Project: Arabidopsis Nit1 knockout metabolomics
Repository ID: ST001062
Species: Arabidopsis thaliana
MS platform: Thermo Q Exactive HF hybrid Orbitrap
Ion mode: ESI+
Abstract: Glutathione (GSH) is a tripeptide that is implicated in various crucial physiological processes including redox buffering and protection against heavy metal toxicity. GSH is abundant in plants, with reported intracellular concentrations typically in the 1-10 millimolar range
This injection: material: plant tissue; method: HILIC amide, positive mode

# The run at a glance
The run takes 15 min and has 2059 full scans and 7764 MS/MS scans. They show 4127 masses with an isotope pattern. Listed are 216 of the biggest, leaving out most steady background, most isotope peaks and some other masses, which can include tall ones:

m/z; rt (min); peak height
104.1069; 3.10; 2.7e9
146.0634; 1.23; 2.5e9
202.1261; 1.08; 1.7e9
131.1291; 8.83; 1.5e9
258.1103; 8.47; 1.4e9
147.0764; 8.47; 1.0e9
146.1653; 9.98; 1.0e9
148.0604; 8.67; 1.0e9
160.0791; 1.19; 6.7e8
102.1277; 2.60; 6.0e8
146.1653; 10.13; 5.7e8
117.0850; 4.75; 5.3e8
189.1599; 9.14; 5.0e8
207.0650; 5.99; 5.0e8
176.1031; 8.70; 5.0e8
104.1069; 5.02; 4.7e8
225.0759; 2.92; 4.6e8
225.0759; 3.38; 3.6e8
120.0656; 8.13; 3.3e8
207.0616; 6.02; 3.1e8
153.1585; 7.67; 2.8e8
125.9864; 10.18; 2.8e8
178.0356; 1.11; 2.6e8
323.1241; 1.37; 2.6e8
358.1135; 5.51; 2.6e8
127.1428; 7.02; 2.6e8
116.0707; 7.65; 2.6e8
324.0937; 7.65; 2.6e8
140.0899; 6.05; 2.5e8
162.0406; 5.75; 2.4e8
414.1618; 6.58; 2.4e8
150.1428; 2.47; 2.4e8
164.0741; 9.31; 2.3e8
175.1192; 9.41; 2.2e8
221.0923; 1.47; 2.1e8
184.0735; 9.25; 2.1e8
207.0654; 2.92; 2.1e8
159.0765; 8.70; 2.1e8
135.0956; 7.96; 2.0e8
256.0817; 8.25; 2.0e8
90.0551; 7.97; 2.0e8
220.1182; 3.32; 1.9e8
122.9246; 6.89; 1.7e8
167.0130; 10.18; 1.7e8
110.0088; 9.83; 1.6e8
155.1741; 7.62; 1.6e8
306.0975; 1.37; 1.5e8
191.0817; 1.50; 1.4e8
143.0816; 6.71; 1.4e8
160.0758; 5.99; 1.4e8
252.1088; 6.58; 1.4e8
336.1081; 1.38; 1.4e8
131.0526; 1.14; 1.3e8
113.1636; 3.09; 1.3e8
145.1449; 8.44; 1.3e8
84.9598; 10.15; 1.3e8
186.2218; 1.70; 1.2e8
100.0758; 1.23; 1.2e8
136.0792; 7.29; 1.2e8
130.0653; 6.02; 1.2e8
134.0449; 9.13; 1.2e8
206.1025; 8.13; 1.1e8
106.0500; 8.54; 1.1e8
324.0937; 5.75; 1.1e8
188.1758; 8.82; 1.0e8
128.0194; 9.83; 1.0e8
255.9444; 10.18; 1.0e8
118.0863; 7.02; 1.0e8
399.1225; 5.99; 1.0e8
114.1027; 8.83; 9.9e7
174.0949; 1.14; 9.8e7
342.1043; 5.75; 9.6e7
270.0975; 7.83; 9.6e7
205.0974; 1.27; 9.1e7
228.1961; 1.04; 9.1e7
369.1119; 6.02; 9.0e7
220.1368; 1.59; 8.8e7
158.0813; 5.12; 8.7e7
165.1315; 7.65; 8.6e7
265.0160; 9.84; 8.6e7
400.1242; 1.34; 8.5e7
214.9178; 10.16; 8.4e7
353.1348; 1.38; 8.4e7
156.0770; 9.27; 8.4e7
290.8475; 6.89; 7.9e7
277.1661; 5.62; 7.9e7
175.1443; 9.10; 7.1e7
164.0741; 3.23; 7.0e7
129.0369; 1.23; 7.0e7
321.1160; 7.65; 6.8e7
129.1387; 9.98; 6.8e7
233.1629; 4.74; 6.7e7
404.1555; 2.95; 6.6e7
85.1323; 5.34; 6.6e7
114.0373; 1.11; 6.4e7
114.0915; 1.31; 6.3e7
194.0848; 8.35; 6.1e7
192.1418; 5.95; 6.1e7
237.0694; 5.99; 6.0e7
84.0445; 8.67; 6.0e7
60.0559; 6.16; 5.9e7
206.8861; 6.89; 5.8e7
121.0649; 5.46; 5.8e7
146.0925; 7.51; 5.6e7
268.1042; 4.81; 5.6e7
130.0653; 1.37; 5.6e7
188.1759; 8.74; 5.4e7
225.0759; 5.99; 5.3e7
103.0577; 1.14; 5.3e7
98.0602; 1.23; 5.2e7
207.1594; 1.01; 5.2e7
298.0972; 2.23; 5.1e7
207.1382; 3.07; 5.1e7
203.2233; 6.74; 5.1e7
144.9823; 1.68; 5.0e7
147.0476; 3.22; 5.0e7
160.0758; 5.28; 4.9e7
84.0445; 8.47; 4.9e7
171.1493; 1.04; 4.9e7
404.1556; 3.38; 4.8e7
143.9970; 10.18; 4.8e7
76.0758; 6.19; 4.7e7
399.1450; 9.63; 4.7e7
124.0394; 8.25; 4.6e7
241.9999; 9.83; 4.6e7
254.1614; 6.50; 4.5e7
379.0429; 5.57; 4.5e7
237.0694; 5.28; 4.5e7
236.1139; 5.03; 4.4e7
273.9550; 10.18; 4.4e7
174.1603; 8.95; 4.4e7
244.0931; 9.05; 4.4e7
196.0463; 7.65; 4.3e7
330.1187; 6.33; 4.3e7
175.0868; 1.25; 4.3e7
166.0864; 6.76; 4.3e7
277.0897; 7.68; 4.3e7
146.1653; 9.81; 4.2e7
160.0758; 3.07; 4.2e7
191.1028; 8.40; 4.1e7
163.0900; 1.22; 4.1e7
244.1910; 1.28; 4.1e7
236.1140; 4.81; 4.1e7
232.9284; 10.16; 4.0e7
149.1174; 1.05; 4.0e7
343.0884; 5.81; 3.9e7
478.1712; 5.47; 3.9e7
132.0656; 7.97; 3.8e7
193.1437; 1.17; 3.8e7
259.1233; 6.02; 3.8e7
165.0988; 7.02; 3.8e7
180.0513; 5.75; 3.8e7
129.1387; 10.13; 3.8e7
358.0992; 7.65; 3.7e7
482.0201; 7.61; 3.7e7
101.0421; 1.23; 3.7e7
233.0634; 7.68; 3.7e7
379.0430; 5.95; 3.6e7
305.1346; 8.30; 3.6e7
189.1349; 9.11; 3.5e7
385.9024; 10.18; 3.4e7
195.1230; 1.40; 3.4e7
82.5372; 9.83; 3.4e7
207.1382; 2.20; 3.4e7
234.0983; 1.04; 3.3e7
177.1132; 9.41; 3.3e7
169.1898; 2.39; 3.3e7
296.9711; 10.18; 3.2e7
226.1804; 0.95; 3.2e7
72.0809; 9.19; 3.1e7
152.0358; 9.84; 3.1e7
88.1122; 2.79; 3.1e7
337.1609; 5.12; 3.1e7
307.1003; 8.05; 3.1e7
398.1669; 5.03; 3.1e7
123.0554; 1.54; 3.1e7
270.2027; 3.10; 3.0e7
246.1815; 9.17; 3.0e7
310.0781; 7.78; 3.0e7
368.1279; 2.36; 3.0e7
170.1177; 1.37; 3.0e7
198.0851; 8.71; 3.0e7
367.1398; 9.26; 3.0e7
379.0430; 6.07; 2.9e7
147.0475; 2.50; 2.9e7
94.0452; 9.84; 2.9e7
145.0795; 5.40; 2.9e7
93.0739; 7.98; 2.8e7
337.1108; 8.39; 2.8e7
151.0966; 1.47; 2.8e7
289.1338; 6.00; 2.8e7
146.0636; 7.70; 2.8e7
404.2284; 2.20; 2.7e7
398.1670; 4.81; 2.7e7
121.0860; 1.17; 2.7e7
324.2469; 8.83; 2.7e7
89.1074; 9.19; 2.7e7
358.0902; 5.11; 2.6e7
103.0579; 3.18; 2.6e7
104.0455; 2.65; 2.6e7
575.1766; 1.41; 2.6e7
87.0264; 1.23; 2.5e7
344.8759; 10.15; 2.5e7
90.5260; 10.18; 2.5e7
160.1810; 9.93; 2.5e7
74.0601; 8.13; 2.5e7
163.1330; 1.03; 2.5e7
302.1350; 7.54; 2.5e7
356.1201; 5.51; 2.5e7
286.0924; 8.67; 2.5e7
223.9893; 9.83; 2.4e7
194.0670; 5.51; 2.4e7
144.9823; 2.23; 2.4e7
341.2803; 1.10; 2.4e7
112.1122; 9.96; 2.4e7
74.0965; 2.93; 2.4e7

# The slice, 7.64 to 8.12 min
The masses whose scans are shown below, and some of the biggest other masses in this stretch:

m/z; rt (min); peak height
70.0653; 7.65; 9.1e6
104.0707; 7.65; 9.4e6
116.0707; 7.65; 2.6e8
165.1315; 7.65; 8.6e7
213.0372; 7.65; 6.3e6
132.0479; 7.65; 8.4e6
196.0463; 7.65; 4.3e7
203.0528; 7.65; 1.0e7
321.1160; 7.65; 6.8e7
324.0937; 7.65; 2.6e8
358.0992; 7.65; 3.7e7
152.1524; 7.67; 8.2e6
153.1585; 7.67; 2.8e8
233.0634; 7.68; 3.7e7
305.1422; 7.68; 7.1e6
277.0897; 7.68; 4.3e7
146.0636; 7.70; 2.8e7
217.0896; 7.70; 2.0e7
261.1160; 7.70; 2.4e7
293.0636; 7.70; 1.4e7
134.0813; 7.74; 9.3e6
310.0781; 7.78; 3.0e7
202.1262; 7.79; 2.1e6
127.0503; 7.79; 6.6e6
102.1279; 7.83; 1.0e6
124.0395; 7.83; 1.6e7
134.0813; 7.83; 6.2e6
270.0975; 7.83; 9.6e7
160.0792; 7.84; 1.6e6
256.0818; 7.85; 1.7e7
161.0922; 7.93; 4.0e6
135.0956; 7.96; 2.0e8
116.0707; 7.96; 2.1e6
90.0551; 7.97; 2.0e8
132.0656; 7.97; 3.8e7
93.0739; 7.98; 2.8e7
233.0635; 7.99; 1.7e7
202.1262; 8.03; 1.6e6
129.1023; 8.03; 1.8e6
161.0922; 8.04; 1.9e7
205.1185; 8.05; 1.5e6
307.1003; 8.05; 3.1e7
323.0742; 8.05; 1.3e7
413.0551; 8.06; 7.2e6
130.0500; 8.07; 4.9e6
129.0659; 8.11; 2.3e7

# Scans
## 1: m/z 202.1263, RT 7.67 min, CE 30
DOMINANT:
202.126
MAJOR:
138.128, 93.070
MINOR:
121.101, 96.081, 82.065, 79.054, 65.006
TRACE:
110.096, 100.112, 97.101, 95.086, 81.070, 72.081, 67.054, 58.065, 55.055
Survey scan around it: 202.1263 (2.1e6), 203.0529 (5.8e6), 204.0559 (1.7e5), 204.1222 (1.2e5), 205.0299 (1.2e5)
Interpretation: Neutral formula C10H19NOS ([M+H]+); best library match 9-methanesulfinylnonanenitrile, SMILES CS(=O)CCCCCCCCC#N.
Peak assignments: 202.126: C10H20NOS+ precursor; 138.128: C9H16N+ (loss of CH4OS); 121.101: C9H13+; 96.081: C6H10N+; 95.086: C7H11+; 93.070: C7H9+; 82.065: C5H8N+; 81.070: C6H9+; 79.054: C6H7+

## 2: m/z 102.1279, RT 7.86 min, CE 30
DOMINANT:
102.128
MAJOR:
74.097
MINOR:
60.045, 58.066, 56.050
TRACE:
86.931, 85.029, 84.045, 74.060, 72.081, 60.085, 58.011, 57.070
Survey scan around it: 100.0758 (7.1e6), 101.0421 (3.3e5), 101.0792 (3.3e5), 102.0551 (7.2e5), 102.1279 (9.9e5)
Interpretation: Composition C6H16N+; not identified further. Class: Organonitrogen compounds. May be an in-source fragment.
Peak assignments: 102.128: C6H16N+ precursor; 74.097: C4H12N+ (loss of C2H4); 72.081: C4H10N+ (loss of C2H6); 58.066: C3H8N+ (loss of C3H8); 57.070: C4H9+ (loss of C2H7N)

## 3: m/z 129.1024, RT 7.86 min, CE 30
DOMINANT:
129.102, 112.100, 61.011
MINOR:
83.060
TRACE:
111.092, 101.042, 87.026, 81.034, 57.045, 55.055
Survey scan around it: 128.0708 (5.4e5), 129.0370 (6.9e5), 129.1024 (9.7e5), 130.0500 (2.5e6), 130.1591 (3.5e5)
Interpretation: Composition C6H13N2O+; not identified further. May be an in-source fragment.
Peak assignments: 129.102: C6H13N2O+ precursor; 111.092: C6H11N2+ (loss of H2O); 83.060: C4H7N2+ (loss of C2H6O); 57.045: C2H5N2+ (loss of C4H8O); 55.055: C4H7+ (loss of C2H6N2O)

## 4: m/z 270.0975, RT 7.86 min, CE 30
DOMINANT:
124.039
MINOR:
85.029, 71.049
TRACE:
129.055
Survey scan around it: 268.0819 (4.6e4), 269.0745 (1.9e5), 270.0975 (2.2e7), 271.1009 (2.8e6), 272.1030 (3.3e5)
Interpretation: Composition C12H16NO6+; not identified further.
Candidates for C12H15NO6 [M+H]+, with the chance of each: CC1OC([n+]2cccc(C(=O)[O-])c2)C(O)C(O)C1O (in silico): 14%; CC1OC(OC(=O)c2cccnc2)C(O)C(O)C1O: 7%; not listed: 79%
Peak assignments: 124.039: C6H6NO2+; 85.029: C4H5O2+; 71.049: C4H7O+

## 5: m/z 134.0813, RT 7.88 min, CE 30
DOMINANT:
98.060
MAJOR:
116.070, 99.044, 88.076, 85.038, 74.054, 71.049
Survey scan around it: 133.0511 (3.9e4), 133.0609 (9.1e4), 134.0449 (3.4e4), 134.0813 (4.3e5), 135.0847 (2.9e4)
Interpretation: Ion C5H12NO3+, likely [M+H]+ of C5H11NO3; structure open.
Candidates for C5H11NO3 [M+H]+, with the chance of each: 5-amino-4-hydroxypentanoic acid, NCC(O)CCC(=O)O: 8%; 4-amino-5-hydroxypentanoic acid, NC(CO)CCC(=O)O: 5%; not listed: 87%
Peak assignments: 116.070: C5H10NO2+ (loss of H2O); 99.044: C5H7O2+ (loss of H2O + NH3); 98.060: C5H8NO+ (loss of 2 H2O); 88.076: C4H10NO+ (loss of CH2O2); 71.049: C4H7O+ (loss of CH5NO2)

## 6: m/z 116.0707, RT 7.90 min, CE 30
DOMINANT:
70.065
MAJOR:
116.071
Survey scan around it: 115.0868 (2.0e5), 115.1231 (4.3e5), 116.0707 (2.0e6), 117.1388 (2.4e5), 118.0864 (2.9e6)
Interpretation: Composition C5H10NO2+; not identified further. May be an in-source fragment.
Peak assignments: 116.071: C5H10NO2+ precursor; 70.065: C4H8N+ (loss of CH2O2)

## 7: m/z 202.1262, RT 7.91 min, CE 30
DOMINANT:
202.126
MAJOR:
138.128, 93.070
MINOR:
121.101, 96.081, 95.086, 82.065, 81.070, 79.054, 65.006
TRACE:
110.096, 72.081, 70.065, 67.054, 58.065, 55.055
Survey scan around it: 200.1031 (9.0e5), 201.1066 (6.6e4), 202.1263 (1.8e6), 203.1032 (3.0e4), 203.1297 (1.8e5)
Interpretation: Level 2: 9-methanesulfinylnonanenitrile | C10H19NOS | [M+H]+ | CS(=O)CCCCCCCCC#N.
Peak assignments: 202.126: C10H20NOS+ precursor; 138.128: C9H16N+ (loss of CH4OS); 121.101: C9H13+; 96.081: C6H10N+; 95.086: C7H11+; 93.070: C7H9+; 82.065: C5H8N+; 81.070: C6H9+; 79.054: C6H7+

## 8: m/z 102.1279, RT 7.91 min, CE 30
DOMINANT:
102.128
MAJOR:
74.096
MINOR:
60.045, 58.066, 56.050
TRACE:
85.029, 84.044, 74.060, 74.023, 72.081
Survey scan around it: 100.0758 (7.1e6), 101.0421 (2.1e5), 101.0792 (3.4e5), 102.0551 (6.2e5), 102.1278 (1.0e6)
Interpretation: Composition C6H16N+; not identified further. Class: Organonitrogen compounds. May be an in-source fragment.
Peak assignments: 102.128: C6H16N+ precursor; 74.096: C4H12N+ (loss of C2H4); 72.081: C4H10N+ (loss of C2H6); 58.066: C3H8N+ (loss of C3H8)

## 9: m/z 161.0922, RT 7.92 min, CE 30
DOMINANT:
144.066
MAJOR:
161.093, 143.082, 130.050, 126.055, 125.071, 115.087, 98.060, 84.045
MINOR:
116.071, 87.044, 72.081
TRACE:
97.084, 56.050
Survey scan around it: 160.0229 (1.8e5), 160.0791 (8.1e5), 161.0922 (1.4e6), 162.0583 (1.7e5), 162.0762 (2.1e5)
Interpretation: Ion C6H13N2O3+, likely [M+H]+ of C6H12N2O3; structure open.
Peak assignments: 161.093: C6H13N2O3+ precursor; 144.066: C6H10NO3+ (loss of NH3); 143.082: C6H11N2O2+ (loss of H2O); 130.050: C5H8NO3+ (loss of CH5N); 126.055: C6H8NO2+ (loss of H2O + NH3); 125.071: C6H9N2O+ (loss of 2 H2O); 116.071: C5H10NO2+ (loss of CH3NO); 115.087: C5H11N2O+ (loss of CH2O2); 98.060: C5H8NO+ (loss of CH5NO2); 87.044: C4H7O2+ (loss of C2H6N2O); 84.045: C4H6NO+ (loss of C2H7NO2); 72.081: C4H10N+ (loss of C2H3NO3)

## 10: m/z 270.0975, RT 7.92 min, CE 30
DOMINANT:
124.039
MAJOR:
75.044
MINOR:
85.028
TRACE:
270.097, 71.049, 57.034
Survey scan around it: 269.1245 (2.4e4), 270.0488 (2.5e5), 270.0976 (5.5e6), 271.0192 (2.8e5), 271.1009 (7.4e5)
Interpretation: Composition C12H16NO6+; not identified further.
Candidates for C12H15NO6 [M+H]+, with the chance of each: CC1OC([n+]2cccc(C(=O)[O-])c2)C(O)C(O)C1O (in silico): 14%; CC1OC(OC(=O)c2cccnc2)C(O)C(O)C1O: 7%; not listed: 79%
Peak assignments: 270.097: C12H16NO6+ precursor; 124.039: C6H6NO2+; 85.028: C4H5O2+; 75.044: C3H7O2+

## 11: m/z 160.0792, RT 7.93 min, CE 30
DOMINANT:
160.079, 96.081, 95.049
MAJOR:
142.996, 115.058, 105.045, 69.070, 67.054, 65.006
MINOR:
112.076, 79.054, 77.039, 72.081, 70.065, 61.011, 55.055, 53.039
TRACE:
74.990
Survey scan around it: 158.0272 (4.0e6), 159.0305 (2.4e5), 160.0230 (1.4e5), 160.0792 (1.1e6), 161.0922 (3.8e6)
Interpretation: Composition C7H14NOS+; not identified further.
Peak assignments: 160.079: C7H14NOS+ precursor; 115.058: C6H11S+ (loss of CH3NO); 112.076: C6H10NO+ (loss of CH4S); 96.081: C6H10N+ (loss of CH4OS); 95.049: C6H7O+; 79.054: C6H7+; 77.039: C6H5+; 72.081: C4H10N+ (loss of C3H4OS); 70.065: C4H8N+ (loss of C3H6OS); 69.070: C5H9+ (loss of C2H5NOS); 67.054: C5H7+ (loss of C2H7NOS); 65.006: CH5OS+ (loss of C6H9N); 61.011: C2H5S+ (loss of C5H9NO); 55.055: C4H7+; 53.039: C4H5+

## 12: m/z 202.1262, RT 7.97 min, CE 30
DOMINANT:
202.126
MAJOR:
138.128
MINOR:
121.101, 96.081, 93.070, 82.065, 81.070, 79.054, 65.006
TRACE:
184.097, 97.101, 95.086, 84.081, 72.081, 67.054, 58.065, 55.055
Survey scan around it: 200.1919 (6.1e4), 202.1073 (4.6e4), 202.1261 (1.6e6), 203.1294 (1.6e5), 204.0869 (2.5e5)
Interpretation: Level 3: C10H19NOS | [M+H]+ | 9-methanesulfinylnonanenitrile or isomer | CS(=O)CCCCCCCCC#N.
Peak assignments: 202.126: C10H20NOS+ precursor; 138.128: C9H16N+ (loss of CH4OS); 121.101: C9H13+; 96.081: C6H10N+; 95.086: C7H11+; 93.070: C7H9+; 82.065: C5H8N+; 81.070: C6H9+; 79.054: C6H7+

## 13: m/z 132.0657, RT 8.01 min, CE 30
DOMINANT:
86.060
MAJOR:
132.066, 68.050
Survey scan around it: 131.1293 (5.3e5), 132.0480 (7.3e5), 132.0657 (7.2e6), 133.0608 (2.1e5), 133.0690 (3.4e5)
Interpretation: Ion C5H10NO3+, likely [M+H]+ of C5H9NO3; structure open. Class: Carboxylic acids and derivatives.
Candidates for C5H9NO3 [M+H]+, with the chance of each: 4-hydroxyproline, O=C(O)C1CC(O)CN1: 36%; not listed: 64%
Peak assignments: 132.066: C5H10NO3+ precursor; 86.060: C4H8NO+ (loss of CH2O2); 68.050: C4H6N+ (loss of CH2O2 + H2O)

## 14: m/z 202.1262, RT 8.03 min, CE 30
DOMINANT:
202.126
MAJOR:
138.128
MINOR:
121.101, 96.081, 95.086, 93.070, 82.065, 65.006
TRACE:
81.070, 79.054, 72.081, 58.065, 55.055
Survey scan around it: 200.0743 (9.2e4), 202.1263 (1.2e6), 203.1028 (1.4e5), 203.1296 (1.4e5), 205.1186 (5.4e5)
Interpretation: Neutral formula C10H19NOS ([M+H]+); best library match 9-methanesulfinylnonanenitrile, SMILES CS(=O)CCCCCCCCC#N. Regioisomers cannot be ruled out by MS2.
Peak assignments: 202.126: C10H20NOS+ precursor; 138.128: C9H16N+ (loss of CH4OS); 121.101: C9H13+; 96.081: C6H10N+; 95.086: C7H11+; 93.070: C7H9+; 82.065: C5H8N+; 81.070: C6H9+; 79.054: C6H7+

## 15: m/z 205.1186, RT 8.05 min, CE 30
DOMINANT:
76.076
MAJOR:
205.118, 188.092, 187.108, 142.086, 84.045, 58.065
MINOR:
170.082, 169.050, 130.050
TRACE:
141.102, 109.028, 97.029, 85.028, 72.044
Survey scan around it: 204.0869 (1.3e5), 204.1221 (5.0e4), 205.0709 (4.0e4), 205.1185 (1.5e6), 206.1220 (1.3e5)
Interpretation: Ion C8H17N2O4+, likely [M+H]+ of C8H16N2O4; structure open.
Peak assignments: 205.118: C8H17N2O4+ precursor; 188.092: C8H14NO4+ (loss of NH3); 187.108: C8H15N2O3+ (loss of H2O); 170.082: C8H12NO3+ (loss of H2O + NH3); 142.086: C7H12NO2+ (loss of CH5NO2); 130.050: C5H8NO3+ (loss of C3H9NO); 84.045: C4H6NO+; 76.076: C3H10NO+; 58.065: C3H8N+

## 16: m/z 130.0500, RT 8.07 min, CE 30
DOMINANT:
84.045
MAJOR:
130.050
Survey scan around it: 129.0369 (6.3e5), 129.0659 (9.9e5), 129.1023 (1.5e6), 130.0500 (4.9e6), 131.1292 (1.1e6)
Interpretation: Composition C5H8NO3+; not identified further. May be an in-source fragment.
Peak assignments: 130.050: C5H8NO3+ precursor; 84.045: C4H6NO+ (loss of CH2O2)

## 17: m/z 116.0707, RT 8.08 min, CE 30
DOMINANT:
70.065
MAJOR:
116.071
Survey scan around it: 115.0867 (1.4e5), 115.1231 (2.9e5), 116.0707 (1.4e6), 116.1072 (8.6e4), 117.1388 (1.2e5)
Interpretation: Composition C5H10NO2+; not identified further. May be an in-source fragment.
Peak assignments: 116.071: C5H10NO2+ precursor; 70.065: C4H8N+ (loss of CH2O2)

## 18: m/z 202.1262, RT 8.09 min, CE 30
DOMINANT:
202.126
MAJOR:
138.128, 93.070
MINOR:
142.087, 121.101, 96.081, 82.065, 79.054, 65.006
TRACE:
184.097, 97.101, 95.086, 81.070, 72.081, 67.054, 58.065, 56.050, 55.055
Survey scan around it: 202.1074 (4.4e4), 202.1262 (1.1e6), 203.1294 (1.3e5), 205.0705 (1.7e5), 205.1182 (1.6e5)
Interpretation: C10H19NOS, [M+H]+: 9-methanesulfinylnonanenitrile or an isomer (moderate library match). CS(=O)CCCCCCCCC#N.
Peak assignments: 202.126: C10H20NOS+ precursor; 138.128: C9H16N+ (loss of CH4OS); 121.101: C9H13+; 96.081: C6H10N+; 95.086: C7H11+; 93.070: C7H9+; 82.065: C5H8N+; 81.070: C6H9+; 79.054: C6H7+

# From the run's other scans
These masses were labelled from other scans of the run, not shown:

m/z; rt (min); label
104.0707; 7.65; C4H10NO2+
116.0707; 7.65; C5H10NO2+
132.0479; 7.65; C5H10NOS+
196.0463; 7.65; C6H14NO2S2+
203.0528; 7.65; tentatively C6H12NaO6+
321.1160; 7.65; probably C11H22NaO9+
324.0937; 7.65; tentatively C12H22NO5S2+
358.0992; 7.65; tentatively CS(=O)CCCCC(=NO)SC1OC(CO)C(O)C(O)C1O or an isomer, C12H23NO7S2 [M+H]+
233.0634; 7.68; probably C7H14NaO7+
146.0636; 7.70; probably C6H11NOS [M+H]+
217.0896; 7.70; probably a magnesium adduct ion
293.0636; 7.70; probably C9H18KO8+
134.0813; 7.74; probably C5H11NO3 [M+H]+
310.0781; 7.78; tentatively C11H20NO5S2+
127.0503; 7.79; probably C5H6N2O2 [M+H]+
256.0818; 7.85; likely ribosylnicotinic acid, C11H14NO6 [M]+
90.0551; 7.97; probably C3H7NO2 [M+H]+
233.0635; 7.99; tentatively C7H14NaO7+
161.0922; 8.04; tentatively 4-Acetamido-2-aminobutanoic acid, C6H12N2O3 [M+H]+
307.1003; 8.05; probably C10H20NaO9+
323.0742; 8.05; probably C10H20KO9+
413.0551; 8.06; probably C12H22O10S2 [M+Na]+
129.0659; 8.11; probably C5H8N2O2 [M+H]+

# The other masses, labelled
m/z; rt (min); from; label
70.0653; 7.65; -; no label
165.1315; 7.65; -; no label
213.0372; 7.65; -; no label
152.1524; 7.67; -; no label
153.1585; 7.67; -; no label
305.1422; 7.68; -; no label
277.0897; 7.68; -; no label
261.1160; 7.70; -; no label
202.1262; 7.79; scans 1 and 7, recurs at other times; putatively 9-methanesulfinylnonanenitrile, C10H19NOS [M+H]+ (perhaps background, or a peak's tail)
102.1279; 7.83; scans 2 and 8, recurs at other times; C6H16N+ (perhaps background, or a peak's tail)
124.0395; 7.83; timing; probably an in-source fragment of the molecule that gives 270.0975 (C12H16NO6+)
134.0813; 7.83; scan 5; probably C5H11NO3 [M+H]+
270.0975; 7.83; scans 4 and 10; C12H16NO6+
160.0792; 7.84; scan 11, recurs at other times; C7H14NOS+ (perhaps background, or a peak's tail)
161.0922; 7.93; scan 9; probably C6H12N2O3 [M+H]+
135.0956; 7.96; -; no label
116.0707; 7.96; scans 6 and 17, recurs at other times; C5H10NO2+ (perhaps background, or a peak's tail)
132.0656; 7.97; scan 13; probably C5H9NO3 [M+H]+
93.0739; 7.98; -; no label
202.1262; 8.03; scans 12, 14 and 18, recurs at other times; putatively 9-methanesulfinylnonanenitrile, C10H19NOS [M+H]+ (perhaps background, or a peak's tail)
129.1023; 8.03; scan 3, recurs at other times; C6H13N2O+ (perhaps background, or a peak's tail)
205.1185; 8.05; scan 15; probably C8H16N2O4 [M+H]+
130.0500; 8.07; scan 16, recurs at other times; C5H8NO3+ (perhaps background, or a peak's tail)